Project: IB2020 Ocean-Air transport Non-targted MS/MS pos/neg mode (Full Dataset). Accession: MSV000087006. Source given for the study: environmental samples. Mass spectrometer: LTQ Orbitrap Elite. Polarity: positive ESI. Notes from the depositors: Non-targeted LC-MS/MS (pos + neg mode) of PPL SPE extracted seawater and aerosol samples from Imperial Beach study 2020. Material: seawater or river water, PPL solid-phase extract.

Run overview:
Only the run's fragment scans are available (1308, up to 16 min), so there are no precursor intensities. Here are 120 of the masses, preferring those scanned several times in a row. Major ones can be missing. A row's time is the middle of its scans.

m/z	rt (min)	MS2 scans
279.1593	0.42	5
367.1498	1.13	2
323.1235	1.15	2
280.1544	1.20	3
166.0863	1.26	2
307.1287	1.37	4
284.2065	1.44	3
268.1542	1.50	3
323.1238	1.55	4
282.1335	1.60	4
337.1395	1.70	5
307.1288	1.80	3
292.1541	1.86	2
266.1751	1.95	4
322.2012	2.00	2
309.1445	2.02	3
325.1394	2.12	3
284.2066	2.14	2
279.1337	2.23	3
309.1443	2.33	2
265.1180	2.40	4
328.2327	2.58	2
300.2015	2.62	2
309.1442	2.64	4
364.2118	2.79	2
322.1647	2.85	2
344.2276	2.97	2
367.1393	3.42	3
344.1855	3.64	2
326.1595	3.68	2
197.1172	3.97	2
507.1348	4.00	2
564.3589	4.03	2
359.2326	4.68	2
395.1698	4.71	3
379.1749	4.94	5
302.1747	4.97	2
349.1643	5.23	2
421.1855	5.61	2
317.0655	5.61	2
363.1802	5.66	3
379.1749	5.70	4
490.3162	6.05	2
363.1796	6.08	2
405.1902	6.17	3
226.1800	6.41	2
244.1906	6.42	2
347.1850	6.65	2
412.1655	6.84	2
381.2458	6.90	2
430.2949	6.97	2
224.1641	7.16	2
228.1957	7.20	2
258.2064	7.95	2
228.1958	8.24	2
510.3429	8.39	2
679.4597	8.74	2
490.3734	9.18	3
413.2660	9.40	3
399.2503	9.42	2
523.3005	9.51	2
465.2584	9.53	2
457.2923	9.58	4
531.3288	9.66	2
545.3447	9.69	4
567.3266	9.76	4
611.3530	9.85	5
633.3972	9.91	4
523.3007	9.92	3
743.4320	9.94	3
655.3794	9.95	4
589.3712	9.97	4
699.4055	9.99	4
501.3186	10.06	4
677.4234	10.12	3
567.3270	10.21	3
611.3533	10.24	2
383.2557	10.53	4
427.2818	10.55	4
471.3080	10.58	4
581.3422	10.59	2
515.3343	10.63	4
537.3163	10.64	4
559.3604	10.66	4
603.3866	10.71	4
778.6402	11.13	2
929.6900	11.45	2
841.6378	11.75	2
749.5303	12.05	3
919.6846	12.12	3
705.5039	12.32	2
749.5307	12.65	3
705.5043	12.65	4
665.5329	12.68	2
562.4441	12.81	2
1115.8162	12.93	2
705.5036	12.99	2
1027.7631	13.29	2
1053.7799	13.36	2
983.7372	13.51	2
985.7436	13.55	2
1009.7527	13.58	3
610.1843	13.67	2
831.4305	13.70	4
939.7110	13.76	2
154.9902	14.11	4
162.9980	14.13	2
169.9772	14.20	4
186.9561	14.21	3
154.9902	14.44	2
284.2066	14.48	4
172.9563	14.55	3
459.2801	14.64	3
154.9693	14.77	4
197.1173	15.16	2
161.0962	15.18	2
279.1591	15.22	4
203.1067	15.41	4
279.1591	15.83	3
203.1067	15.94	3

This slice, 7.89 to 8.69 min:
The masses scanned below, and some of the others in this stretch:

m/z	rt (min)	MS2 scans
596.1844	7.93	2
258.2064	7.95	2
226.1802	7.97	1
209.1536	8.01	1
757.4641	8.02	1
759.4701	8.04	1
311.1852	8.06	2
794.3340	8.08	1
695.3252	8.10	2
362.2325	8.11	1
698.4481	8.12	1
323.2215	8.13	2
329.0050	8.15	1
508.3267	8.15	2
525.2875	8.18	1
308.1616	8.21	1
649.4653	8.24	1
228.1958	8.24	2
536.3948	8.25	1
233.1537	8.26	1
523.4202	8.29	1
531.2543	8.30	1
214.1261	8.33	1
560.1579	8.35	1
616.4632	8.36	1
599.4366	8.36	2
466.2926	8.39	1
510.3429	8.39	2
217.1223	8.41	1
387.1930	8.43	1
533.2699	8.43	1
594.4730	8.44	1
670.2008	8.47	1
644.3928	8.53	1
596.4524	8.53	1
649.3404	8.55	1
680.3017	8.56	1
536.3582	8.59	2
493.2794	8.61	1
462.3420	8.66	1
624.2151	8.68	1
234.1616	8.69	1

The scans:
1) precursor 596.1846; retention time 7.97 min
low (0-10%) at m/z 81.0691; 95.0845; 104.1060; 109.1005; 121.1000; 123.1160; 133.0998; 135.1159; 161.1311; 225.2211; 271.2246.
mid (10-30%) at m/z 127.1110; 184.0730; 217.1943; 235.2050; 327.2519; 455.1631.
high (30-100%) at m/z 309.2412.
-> Losses from the precursor: C2H8NO4P to 455.1631. Small ions: 161.1311 C12H17+, 127.1110 C8H15O+, 109.1005 C8H13+, 95.0845 C7H11+, 81.0691 C6H9+. Formula: undetermined. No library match.

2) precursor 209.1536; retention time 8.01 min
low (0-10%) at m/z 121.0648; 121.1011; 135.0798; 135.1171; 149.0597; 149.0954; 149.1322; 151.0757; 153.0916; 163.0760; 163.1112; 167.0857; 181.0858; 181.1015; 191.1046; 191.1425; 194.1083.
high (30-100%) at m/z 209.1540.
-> Losses from the precursor: H2O to 191.1425, C2H6O to 163.1112, C2H4O2 to 149.1322. Assigned product ions: 191.1425 C13H19O+, 163.1112 C11H15O+, 149.0954 C10H13O+, 135.0798 C9H11O+. Likely formula C13H20O2 ([M+H]+, ion C13H21O2+).

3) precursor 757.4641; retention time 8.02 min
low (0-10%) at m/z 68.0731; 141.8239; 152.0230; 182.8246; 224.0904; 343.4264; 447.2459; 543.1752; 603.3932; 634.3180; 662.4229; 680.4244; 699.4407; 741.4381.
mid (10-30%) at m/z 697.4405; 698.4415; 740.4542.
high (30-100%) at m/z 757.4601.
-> Losses from the precursor: C2H4O2 to 697.4405. Ion formula probably C42H65N2O10+. A better scan would help confirm this.

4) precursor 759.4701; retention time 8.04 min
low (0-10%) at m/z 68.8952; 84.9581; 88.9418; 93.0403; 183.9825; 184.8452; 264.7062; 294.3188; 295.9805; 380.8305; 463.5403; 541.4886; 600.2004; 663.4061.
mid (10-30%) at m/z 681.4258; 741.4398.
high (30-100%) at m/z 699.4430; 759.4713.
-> Ion formula probably C42H65N2O10+. What was isolated is the M+2 isotope of that ion.

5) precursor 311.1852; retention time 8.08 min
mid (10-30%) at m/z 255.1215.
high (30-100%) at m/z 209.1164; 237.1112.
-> Losses from the precursor: C4H8 to 255.1215. Peaks explained: 255.1215 C13H19O5+, 237.1112 C13H17O4+, 209.1164 C12H17O3+. Likely formula C17H26O5 ([M+H]+, ion C17H27O5+).

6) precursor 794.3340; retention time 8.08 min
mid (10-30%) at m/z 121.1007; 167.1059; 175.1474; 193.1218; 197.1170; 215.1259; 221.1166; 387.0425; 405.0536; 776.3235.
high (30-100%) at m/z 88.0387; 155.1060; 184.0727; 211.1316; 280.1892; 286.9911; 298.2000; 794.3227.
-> Small ions: 155.1060 C9H15O2+, 121.1007 C9H13+, 88.0387 C3H6NO2+. Formula: undetermined. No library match.

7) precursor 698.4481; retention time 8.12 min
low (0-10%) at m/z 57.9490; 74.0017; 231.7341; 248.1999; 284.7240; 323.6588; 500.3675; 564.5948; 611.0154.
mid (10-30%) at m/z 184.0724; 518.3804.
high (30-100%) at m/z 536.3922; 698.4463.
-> Losses from the precursor: C6H10O5 to 536.3922, C6H12O6 to 518.3804. Formula: undetermined. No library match.

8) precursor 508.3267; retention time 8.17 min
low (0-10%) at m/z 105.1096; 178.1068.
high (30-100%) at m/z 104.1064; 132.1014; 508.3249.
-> Fragment formulas: 132.1014 C6H14NO2+, 104.1064 C5H14NO+. Likely CCC=CCC=CCC=CCC=CCC=CCC(=O)OCC(O)COC(OCC[N+](C)(C)C)C(=O)[O-] or a close isomer (C28H45NO7, [M+H]+).

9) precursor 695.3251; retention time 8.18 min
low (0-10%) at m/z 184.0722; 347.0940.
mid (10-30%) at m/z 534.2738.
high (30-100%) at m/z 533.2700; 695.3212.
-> Losses from the precursor: C6H10O5 to 533.2700. Ion formula probably C33H52NaO14+.

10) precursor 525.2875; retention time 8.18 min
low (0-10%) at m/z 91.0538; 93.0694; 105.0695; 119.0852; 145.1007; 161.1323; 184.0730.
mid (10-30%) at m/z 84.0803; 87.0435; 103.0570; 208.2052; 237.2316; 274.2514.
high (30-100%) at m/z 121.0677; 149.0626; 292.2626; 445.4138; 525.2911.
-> Small ions: 161.1323 C12H17+, 105.0695 C8H9+, 93.0694 C7H9+, 87.0435 C4H7O2+, 84.0803 C5H10N+. Commonly read as 84.0803 (lysine or pipecolate immonium), though other structures fit. Formula: undetermined. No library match.

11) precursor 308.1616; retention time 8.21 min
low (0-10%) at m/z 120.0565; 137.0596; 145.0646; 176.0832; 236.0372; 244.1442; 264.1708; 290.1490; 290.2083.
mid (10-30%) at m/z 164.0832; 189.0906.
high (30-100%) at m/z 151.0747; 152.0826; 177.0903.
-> Small ions: 137.0596 C8H9O2+. Ranked ion formulas (unconfirmed): C13H27NO5P+ 0.21. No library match.

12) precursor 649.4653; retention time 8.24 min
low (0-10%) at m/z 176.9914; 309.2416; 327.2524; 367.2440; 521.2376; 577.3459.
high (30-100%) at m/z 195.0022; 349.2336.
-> Ion formula probably C36H66NaO8+. Another ion of the same compound would help confirm this.

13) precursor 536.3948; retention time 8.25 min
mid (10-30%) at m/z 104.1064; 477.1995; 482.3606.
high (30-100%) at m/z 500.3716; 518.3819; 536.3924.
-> Fragment formulas: 518.3819 C31H52NO5+, 500.3716 C31H50NO4+, 482.3606 C31H48NO3+, 104.1064 C5H14NO+. The ion is C31H54NO6+.

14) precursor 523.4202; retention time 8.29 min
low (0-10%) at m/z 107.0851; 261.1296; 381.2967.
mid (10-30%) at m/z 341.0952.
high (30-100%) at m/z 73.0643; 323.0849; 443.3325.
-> Assigned product ions: 107.0851 C8H11+, 73.0643 C4H9O+. Ion formula probably C28H59O8+.

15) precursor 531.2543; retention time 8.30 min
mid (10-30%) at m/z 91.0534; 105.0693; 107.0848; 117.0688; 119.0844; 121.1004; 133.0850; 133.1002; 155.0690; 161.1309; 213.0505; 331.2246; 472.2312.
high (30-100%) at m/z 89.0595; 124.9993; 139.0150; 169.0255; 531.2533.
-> Small ions: 133.1002 C10H13+, 121.1004 C9H13+, 119.0844 C9H11+, 105.0693 C8H9+, 89.0595 C4H9O2+. Commonly read as 89.0595 (polyethylene glycol unit), though other structures fit. Formula: undetermined. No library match.

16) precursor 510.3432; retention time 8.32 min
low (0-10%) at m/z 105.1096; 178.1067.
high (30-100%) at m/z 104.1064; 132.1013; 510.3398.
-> Peaks explained: 178.1067 C7H16NO4+, 132.1013 C6H14NO2+, 104.1064 C5H14NO+. Likely LDGCC 18:4, CCC=CCC=CCC=CCC=CCCCCC(=O)OCC(O)COC(OCC[N+](C)(C)C)C(=O)[O-] or a close isomer (C28H47NO7, [M+H]+). Class: Fatty Acyls.

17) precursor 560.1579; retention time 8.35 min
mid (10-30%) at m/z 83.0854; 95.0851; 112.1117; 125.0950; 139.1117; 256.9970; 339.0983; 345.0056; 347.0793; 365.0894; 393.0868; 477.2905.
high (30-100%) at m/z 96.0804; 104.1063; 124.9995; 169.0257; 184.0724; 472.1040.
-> Small ions: 139.1117 C9H15O+, 112.1117 C7H14N+, 104.1063 C5H14NO+, 96.0804 C6H10N+, 95.0851 C7H11+. Commonly read as 104.1063 (choline), though other structures fit. Ranked ion formulas (unconfirmed): C21H31NNaO15+ 0.19. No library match.

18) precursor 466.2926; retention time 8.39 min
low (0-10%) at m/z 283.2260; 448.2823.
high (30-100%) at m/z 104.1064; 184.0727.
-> Assigned ions: 184.0727 C5H15NO4P+, 104.1064 C5H14NO+. Level 3: LPC 14:1 | C22H44NO7P | [M+H]+.

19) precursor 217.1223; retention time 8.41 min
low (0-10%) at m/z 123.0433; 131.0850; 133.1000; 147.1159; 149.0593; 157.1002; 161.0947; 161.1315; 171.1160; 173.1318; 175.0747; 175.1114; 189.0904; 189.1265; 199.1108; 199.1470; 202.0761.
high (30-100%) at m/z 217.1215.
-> Assigned product ions: 199.1108 C14H15O+, 189.1265 C13H17O+. The ion is C14H17O2+.

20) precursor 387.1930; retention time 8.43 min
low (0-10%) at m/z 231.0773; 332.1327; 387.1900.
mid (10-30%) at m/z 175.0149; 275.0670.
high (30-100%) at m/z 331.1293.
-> Losses from the precursor: C4H8 to 331.1293. Ion formula probably C21H27N2O5+. A better scan would help confirm this.

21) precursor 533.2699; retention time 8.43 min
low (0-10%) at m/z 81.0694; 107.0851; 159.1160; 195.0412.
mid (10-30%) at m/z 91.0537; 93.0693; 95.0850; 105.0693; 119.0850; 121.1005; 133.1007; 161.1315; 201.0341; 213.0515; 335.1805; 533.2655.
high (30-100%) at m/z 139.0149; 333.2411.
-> Small ions: 161.1315 C12H17+, 133.1007 C10H13+, 119.0850 C9H11+, 95.0850 C7H11+, 93.0693 C7H9+. Ranked ion formulas (unconfirmed): C27H42NaO9+ 0.13. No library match.

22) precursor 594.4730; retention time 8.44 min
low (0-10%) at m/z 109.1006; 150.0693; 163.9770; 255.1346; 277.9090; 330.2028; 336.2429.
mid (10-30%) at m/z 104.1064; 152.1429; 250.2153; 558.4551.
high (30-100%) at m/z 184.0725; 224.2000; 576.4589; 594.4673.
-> Losses from the precursor: H2O to 576.4589. Small ions: 152.1429 C10H18N+, 104.1064 C5H14NO+. Formula: undetermined. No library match.

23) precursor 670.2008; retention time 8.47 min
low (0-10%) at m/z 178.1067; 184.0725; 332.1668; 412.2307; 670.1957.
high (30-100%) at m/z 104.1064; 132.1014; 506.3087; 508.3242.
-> Small ions: 132.1014 C6H14NO2+, 104.1064 C5H14NO+. Commonly read as 104.1064 (choline), though other structures fit. Formula: undetermined. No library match.

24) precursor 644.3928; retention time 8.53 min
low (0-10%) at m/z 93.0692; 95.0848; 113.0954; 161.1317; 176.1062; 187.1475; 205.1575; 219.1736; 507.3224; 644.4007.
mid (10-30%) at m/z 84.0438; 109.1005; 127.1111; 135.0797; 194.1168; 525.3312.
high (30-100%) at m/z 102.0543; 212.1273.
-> Small ions: 135.0797 C9H11O+, 127.1111 C8H15O+, 109.1005 C8H13+, 102.0543 C4H8NO2+, 84.0438 C4H6NO+. Commonly read as 84.0438 (glutamate or glutamine fragment), though other structures fit. Ranked ion formulas (unconfirmed): C33H59NO9P+ 0.37; C40H54NO6+ 0.09. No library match.

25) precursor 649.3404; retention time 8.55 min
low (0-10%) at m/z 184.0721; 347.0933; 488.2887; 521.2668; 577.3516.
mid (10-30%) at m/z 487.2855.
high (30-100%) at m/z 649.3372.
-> Losses from the precursor: C6H10O5 to 487.2855. Fragment formulas: 577.3516 C27H54NaO11+, 487.2855 C23H44NaO9+, 347.0933 C12H20NaO10+. Likely formula C29H54O14 ([M+Na]+, ion C29H54NaO14+). Class: Glycerolipids.

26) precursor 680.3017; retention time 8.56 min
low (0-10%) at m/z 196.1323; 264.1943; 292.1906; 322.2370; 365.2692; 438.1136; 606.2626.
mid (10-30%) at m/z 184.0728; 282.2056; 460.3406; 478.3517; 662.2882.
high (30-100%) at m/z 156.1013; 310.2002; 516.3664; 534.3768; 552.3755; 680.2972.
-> Losses from the precursor: H2O to 662.2882. Small ions: 156.1013 C8H14NO2+. Formula: undetermined. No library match.

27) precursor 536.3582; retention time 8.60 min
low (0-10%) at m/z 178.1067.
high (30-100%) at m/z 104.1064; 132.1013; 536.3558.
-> [M+H]+ of C30H49NO7; a weak lead is LDGCC 20:5, CCC=CCC=CCC=CCC=CCC=CCCCC(=O)OCC(O)COC(OCC[N+](C)(C)C)C(=O)[O-] or something close to it. A better scan would help confirm this.
Candidates for C30H49NO7 [M+H]+, with the chance of each:
11% LDGCC 20:5, CCC=CCC=CCC=CCC=CCC=CCCCC(=O)OCC(O)COC(OCC[N+](C)(C)C)C(=O)[O-]
89% something else

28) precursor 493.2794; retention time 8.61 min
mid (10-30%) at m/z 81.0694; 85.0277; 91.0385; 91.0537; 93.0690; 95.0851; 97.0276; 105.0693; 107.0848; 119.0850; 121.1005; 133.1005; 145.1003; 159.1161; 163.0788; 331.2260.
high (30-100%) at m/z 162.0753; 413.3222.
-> Losses from the precursor: SO3 to 413.3222, C6H10O5 to 331.2260. Small ions: 162.0753 C6H12NO4+, 133.1005 C10H13+, 121.1005 C9H13+, 119.0850 C9H11+, 91.0385 C3H7O3+. Formula: undetermined. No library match.

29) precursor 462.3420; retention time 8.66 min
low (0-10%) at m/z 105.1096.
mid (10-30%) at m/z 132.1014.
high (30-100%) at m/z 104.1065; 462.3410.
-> [M+H]+ of C24H47NO7; a weak lead is LDGCC 14:0, CCCCCCCCCCCCCC(=O)OCC(O)COC(OCC[N+](C)(C)C)C(=O)[O-] or something close to it.

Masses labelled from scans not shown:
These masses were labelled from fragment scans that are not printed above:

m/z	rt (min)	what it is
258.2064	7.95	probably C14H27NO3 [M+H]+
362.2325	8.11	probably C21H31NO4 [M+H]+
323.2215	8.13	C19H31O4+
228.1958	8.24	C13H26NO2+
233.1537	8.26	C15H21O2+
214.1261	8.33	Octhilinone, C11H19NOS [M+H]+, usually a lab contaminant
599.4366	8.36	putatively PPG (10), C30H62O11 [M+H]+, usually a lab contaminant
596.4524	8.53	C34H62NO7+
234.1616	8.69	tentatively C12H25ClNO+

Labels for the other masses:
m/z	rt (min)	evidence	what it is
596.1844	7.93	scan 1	no label
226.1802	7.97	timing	probably [M+NH4]+ of the molecule that gives 209.1536 (C13H20O2)
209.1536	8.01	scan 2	probably C13H20O2 [M+H]+
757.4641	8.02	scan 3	tentatively C42H65N2O10+
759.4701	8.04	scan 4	perhaps an isotope peak of C42H65N2O10+
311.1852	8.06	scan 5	probably C17H26O5 [M+H]+
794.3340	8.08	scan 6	no label
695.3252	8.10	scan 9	tentatively C33H52NaO14+
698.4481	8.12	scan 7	no label
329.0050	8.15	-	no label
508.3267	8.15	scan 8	likely CCC=CCC=CCC=CCC=CCC=CCC(=O)OCC(O)COC(OCC[N+](C)(C)C)C(=O)[O-] or an isomer, C28H45NO7 [M+H]+
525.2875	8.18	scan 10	no label
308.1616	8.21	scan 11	no label
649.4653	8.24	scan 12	tentatively C36H66NaO8+
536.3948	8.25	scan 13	C31H54NO6+
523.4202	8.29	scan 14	tentatively C28H59O8+
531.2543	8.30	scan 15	no label
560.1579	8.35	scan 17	no label
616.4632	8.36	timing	probably [M+NH4]+ of the molecule that gives 599.4366 (putatively PPG (10)), usually a lab contaminant
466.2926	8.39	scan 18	LPC 14:1, C22H44NO7P [M+H]+
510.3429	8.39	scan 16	likely LDGCC 18:4 or an isomer, C28H47NO7 [M+H]+
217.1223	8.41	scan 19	C14H17O2+
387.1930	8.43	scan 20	tentatively C21H27N2O5+
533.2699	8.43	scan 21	no label
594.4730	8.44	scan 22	no label
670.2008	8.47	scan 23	no label
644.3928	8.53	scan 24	no label
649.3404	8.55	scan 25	probably C29H54O14 [M+Na]+
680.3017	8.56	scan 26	no label
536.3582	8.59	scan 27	tentatively LDGCC 20:5 or an isomer, C30H49NO7 [M+H]+
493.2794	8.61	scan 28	no label
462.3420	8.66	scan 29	tentatively LDGCC 14:0 or an isomer, C24H47NO7 [M+H]+
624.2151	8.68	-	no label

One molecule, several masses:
- At 8.01 min, 2 masses probably come from one molecule, C13H20O2: 209.1536 [M+H]+ and 226.1802 [M+NH4]+.
- At 8.36 min, 2 masses probably come from one molecule, putatively PPG (10) (C30H62O11), usually a lab contaminant: 599.4366 [M+H]+ and 616.4632 [M+NH4]+.